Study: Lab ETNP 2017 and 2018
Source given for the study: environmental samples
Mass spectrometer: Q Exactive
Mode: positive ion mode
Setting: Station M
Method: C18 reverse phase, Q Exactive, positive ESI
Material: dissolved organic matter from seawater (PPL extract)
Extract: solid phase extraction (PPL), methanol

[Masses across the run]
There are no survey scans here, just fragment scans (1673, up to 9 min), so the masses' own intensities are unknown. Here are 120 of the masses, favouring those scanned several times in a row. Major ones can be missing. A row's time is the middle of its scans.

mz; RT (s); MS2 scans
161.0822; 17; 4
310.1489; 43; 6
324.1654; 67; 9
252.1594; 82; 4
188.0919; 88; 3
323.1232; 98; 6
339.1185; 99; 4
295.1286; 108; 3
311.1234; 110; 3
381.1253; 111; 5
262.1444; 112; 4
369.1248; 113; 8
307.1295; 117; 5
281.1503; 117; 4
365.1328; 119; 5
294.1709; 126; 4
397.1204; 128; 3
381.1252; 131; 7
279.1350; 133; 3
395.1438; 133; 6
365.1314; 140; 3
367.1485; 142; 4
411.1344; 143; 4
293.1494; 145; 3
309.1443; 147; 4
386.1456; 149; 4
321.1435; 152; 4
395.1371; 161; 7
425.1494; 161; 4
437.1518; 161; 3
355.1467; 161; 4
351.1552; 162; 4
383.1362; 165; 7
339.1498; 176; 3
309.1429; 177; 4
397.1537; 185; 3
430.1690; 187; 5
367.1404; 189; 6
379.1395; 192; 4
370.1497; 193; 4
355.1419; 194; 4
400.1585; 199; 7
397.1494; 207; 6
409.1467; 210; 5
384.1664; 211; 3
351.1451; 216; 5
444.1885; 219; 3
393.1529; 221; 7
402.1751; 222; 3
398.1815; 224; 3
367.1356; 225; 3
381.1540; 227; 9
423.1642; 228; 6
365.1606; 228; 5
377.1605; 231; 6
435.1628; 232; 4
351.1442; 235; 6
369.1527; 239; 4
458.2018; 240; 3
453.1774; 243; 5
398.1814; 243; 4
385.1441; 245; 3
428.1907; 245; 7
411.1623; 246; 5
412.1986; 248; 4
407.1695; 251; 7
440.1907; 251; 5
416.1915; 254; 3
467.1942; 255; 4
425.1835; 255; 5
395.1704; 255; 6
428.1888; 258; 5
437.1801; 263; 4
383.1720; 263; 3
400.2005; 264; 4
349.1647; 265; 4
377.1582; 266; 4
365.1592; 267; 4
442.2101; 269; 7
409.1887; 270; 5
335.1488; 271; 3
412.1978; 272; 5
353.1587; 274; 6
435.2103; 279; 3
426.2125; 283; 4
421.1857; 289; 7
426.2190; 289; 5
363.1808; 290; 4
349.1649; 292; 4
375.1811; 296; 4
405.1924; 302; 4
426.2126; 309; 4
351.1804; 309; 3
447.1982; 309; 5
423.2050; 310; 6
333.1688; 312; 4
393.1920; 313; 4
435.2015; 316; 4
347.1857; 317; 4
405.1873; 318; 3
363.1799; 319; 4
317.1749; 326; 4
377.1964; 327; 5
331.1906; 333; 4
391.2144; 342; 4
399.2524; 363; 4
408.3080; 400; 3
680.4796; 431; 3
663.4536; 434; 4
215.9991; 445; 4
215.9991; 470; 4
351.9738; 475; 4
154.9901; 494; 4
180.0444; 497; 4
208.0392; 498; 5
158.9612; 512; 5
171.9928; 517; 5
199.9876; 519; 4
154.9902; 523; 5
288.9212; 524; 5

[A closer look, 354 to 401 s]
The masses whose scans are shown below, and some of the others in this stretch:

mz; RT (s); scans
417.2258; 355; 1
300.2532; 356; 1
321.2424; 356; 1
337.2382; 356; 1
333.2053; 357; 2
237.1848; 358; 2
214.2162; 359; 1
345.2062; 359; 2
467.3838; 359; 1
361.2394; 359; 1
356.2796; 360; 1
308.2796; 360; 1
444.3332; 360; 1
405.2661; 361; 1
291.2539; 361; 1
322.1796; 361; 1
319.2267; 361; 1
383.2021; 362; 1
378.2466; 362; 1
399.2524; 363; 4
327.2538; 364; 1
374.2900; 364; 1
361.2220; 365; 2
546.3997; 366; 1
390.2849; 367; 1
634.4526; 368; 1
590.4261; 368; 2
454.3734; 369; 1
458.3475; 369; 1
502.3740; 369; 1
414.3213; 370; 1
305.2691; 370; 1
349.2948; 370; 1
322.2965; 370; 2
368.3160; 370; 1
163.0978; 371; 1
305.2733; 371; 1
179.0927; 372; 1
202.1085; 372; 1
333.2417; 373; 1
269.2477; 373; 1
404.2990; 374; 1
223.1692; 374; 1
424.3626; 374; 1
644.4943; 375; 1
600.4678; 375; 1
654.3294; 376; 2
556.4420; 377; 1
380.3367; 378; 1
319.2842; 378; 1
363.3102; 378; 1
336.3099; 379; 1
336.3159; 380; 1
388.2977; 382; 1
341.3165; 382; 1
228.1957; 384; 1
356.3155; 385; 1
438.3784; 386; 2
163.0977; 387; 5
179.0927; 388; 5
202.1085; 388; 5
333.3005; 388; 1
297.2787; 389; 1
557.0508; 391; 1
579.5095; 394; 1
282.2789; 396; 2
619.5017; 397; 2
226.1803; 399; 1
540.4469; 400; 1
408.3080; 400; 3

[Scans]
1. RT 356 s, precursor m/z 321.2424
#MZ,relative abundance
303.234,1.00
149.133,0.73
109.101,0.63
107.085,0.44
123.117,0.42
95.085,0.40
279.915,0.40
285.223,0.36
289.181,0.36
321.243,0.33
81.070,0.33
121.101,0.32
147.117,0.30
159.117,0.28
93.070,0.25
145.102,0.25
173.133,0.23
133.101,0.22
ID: Likely formula C20H32O3 ([M+H]+, ion C20H33O3+). Likely class: Prenol lipids.

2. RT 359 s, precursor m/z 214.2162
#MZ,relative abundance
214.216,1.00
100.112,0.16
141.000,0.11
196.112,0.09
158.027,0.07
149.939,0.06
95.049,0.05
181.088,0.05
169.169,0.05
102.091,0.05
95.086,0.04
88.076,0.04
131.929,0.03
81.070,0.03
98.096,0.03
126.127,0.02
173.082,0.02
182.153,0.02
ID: Best ion formula, uncertain: C13H28NO+.

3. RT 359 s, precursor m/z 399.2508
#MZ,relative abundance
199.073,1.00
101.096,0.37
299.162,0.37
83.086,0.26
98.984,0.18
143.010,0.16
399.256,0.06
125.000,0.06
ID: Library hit: Tri(butoxyethyl)phosphate; C18H39O7P; [M+H]+; O=P(OCCOCCCC)(OCCOCCCC)OCCOCCCC. (Organic phosphoric acids and derivatives)

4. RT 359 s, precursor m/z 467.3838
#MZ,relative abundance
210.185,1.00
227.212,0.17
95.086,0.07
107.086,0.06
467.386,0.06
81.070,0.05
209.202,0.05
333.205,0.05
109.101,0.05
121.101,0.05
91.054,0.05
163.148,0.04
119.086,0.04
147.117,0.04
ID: Likely formula C27H50N2O4 ([M+H]+, ion C27H51N2O4+).

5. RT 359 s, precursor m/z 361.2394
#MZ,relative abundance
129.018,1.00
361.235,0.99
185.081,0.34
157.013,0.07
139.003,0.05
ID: Low-mass fragments fit 157.013 C6H5O5+, 129.018 C5H5O4+.

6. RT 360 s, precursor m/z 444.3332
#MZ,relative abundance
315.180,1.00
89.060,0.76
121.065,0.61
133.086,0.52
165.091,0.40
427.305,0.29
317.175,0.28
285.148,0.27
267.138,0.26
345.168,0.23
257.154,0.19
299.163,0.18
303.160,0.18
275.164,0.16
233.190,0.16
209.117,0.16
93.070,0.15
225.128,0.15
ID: Best ion formula, uncertain: C24H46NO6+.

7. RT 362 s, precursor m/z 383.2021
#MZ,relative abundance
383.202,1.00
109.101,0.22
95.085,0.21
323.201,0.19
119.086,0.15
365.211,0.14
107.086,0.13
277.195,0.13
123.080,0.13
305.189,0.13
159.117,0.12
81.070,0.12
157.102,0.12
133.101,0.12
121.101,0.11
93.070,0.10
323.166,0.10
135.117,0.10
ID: Tentatively Tributyl citrate, CCCCOC(=O)CC(O)(CC(=O)OCCCC)C(=O)OCCCC or a related isomer (C18H32O7, [M+Na]+). This ion alone may not settle the call.

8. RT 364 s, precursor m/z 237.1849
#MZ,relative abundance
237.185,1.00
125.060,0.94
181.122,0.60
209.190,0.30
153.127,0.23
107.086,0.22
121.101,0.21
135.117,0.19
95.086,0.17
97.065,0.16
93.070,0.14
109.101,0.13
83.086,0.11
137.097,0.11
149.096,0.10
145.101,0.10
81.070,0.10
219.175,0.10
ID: Likely formula C15H24O2 ([M+H]+, ion C15H25O2+).

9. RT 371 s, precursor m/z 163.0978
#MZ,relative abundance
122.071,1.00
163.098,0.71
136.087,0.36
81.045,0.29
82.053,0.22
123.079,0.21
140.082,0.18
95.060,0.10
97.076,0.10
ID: Ion formula C8H11N4+; adduct and structure open.

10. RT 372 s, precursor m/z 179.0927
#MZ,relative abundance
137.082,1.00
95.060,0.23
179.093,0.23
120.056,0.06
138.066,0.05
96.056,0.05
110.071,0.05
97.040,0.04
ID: Ion formula C8H11N4O+; adduct and structure open.

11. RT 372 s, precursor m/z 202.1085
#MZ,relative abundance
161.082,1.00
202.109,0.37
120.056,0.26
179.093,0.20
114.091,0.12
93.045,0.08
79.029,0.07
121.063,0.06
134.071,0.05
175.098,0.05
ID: Ion formula C10H12N5+; adduct and structure open.

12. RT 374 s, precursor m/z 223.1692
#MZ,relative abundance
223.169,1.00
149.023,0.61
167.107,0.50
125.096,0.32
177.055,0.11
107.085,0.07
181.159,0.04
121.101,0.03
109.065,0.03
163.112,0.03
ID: Mass differences fit C4H8 to 167.107. Likely formula C14H22O2 ([M+H]+, ion C14H23O2+).

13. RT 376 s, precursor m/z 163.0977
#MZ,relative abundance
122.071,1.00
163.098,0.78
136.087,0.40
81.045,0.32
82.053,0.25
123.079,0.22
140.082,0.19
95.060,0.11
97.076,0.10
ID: Ion formula C8H11N4+; adduct and structure open.

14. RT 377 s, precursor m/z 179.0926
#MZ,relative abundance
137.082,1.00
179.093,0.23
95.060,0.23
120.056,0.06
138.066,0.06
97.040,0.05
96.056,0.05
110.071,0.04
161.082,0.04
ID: Ion formula C8H11N4O+; adduct and structure open.

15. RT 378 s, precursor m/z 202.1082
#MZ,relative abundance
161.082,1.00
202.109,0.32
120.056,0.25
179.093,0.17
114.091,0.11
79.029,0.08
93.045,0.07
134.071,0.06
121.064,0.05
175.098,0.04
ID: Ion formula C10H12N5+; adduct and structure open.

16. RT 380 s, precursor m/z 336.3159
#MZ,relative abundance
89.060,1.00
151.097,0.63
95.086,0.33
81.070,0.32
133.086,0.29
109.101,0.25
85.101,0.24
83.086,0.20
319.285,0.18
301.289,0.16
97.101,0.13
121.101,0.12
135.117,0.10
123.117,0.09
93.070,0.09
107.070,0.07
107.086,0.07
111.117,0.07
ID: Low-mass fragments fit 133.086 C6H13O3+, 109.101 C8H13+, 95.086 C7H11+, 89.060 C4H9O2+, 81.070 C6H9+. Commonly read as 133.086 (polyethylene glycol unit), 89.060 (polyethylene glycol unit), though other structures fit.

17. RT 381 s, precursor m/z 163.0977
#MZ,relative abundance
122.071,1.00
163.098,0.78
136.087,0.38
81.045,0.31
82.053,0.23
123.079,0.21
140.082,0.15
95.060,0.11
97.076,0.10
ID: Ion formula C8H11N4+; adduct and structure open.

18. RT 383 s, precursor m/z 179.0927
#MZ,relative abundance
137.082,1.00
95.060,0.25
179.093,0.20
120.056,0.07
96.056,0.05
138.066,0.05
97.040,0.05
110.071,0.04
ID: Ion formula C8H11N4O+; adduct and structure open.

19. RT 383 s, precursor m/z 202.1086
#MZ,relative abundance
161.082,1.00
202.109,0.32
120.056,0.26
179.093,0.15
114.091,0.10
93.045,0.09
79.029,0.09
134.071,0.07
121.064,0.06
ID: Ion formula C10H12N5+; adduct and structure open.

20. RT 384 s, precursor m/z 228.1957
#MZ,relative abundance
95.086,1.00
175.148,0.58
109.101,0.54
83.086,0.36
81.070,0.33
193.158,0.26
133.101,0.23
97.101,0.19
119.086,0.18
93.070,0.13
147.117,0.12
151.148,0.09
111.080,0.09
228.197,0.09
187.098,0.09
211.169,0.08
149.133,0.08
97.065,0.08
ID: Ion formula C13H26NO2+; adduct and structure open. Likely class: Fatty Acyls.

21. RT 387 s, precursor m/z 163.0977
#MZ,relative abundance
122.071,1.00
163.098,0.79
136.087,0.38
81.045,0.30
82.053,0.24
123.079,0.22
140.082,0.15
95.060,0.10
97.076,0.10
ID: Ion formula C8H11N4+; adduct and structure open.

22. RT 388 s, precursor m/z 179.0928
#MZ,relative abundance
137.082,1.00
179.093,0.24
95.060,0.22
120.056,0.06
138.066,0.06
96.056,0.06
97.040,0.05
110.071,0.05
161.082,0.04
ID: Ion formula C8H11N4O+; adduct and structure open.

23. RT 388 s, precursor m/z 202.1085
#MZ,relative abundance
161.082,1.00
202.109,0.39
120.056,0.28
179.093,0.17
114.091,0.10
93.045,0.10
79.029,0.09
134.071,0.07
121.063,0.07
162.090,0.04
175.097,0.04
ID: Ion formula C10H12N5+; adduct and structure open.

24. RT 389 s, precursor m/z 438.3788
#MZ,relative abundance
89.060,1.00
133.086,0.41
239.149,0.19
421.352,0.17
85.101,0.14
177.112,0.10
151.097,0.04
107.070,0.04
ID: Likely formula C23H48O6 ([M+NH4]+, ion C23H52NO6+). Likely class: Organooxygen compounds.

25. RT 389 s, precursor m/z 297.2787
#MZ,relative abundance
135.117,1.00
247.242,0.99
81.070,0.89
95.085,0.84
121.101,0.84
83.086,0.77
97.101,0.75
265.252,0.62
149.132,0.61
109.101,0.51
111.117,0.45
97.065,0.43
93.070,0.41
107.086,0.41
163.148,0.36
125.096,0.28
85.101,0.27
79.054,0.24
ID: Mass differences fit CH4O to 265.252. Likely formula C19H36O2 ([M+H]+, ion C19H37O2+). Likely class: Fatty Acyls.

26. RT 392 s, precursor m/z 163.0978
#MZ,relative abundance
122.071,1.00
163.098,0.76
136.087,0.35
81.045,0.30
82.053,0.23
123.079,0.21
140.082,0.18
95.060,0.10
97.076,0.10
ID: Ion formula C8H11N4+; adduct and structure open.

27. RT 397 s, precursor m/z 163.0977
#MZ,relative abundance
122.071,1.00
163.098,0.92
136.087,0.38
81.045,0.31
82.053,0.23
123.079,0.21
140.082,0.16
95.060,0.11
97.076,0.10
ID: Ion formula C8H11N4+; adduct and structure open.

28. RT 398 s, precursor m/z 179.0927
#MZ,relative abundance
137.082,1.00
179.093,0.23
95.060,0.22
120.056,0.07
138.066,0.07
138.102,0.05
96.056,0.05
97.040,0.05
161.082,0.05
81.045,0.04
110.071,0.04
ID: Ion formula C8H11N4O+; adduct and structure open.

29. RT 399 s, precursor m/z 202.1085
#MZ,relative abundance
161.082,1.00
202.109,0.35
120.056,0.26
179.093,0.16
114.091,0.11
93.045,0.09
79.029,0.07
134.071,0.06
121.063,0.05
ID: Ion formula C10H12N5+; adduct and structure open.

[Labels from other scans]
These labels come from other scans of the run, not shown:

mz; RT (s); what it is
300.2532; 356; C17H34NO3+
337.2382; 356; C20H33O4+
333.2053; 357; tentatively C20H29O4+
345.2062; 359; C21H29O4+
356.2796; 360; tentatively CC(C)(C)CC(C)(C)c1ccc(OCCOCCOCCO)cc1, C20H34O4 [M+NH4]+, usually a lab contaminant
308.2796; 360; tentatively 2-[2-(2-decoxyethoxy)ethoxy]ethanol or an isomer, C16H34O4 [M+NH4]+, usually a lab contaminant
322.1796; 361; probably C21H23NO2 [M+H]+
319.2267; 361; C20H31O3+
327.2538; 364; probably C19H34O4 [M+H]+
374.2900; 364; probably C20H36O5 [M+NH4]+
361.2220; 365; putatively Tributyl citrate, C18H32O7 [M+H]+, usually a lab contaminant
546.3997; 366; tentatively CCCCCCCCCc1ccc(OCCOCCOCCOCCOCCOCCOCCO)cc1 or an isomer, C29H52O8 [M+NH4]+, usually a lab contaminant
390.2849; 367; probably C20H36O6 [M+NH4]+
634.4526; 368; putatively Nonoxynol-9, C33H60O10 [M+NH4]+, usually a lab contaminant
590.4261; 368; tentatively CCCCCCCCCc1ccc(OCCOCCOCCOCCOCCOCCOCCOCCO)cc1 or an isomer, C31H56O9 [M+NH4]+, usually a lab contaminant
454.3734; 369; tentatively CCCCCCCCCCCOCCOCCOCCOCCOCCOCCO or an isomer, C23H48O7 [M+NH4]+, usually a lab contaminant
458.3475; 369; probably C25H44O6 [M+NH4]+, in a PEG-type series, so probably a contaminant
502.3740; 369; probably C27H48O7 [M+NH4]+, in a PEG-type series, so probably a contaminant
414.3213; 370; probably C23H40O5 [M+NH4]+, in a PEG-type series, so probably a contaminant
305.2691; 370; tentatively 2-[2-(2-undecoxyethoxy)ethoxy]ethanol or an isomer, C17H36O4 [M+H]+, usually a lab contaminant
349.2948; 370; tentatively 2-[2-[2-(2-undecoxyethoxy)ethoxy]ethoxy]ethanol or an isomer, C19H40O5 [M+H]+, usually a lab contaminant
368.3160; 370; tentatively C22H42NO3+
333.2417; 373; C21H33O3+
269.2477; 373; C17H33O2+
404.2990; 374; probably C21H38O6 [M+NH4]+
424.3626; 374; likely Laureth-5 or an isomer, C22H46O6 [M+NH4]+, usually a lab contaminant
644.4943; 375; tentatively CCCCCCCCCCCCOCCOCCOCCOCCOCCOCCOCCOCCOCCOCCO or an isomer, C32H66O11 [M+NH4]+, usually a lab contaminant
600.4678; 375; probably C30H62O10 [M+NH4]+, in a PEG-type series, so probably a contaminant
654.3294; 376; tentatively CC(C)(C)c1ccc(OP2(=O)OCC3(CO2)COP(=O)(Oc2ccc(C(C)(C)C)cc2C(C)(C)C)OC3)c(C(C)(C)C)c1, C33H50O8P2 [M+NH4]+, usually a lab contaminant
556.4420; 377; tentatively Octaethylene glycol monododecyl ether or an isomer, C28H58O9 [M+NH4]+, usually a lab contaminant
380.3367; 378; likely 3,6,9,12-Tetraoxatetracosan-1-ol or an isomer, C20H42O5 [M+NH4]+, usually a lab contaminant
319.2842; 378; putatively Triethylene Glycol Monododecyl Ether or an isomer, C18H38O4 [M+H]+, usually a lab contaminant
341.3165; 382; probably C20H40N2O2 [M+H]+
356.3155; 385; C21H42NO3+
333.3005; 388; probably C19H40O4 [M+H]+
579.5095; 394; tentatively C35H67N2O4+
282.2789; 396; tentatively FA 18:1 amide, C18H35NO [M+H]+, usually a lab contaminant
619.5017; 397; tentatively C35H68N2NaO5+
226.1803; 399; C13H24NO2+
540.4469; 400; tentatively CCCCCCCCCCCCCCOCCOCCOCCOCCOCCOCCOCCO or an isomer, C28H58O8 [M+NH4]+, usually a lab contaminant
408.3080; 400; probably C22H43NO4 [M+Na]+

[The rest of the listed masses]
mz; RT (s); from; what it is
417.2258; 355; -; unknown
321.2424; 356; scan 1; probably C20H32O3 [M+H]+
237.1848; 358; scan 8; probably C15H24O2 [M+H]+
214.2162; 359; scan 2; tentatively C13H28NO+
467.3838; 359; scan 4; probably C27H50N2O4 [M+H]+
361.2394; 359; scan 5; unknown
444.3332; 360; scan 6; tentatively C24H46NO6+
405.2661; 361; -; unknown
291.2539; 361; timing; probably [M+H]+ of the molecule that gives 308.2796 (tentatively 2-[2-(2-decoxyethoxy)ethoxy]ethanol or an isomer), usually a lab contaminant
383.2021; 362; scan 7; tentatively Tributyl citrate or an isomer, C18H32O7 [M+Na]+, usually a lab contaminant
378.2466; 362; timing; probably [M+NH4]+ of the molecule that gives 383.2021 (tentatively Tributyl citrate or an isomer), usually a lab contaminant
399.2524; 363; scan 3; putatively Tri(butoxyethyl)phosphate, C18H39O7P [M+H]+, usually a lab contaminant
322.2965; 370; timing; probably [M+NH4]+ of the molecule that gives 305.2691 (tentatively 2-[2-(2-undecoxyethoxy)ethoxy]ethanol or an isomer), usually a lab contaminant
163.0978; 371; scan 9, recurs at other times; C8H11N4+ (perhaps background, or a peak's tail)
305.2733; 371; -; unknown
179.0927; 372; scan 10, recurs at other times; C8H11N4O+ (perhaps background, or a peak's tail)
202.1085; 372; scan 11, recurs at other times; C10H12N5+ (perhaps background, or a peak's tail)
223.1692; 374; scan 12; probably C14H22O2 [M+H]+
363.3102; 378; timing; probably [M+H]+ of the molecule that gives 380.3367 (likely 3,6,9,12-Tetraoxatetracosan-1-ol or an isomer), usually a lab contaminant
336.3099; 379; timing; probably [M+NH4]+ of the molecule that gives 319.2842 (putatively Triethylene Glycol Monododecyl Ether or an isomer), usually a lab contaminant
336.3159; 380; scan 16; unknown
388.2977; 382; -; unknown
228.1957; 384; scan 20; C13H26NO2+
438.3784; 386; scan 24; probably C23H48O6 [M+NH4]+
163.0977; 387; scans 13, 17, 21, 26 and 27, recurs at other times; C8H11N4+ (perhaps background, or a peak's tail)
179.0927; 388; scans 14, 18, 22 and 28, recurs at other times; C8H11N4O+ (perhaps background, or a peak's tail)
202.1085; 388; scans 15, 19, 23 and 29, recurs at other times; C10H12N5+ (perhaps background, or a peak's tail)
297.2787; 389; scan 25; probably C19H36O2 [M+H]+
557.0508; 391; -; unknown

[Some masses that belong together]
- At 360 s, 2 masses probably come from one molecule, tentatively 2-[2-(2-decoxyethoxy)ethoxy]ethanol or an isomer (C16H34O4), usually a lab contaminant: 308.2796 [M+NH4]+ and 291.2539 [M+H]+.
- At 362 s, 2 masses probably come from one molecule, tentatively Tributyl citrate or an isomer (C18H32O7), usually a lab contaminant: 383.2021 [M+Na]+ and 378.2466 [M+NH4]+.
- At 370 s, 2 masses probably come from one molecule, tentatively 2-[2-(2-undecoxyethoxy)ethoxy]ethanol or an isomer (C17H36O4), usually a lab contaminant: 305.2691 [M+H]+ and 322.2965 [M+NH4]+.
- At 378 s, 2 masses probably come from one molecule, likely 3,6,9,12-Tetraoxatetracosan-1-ol or an isomer (C20H42O5), usually a lab contaminant: 380.3367 [M+NH4]+ and 363.3102 [M+H]+.
- At 378 s, 2 masses probably come from one molecule, putatively Triethylene Glycol Monododecyl Ether or an isomer (C18H38O4), usually a lab contaminant: 319.2842 [M+H]+ and 336.3099 [M+NH4]+.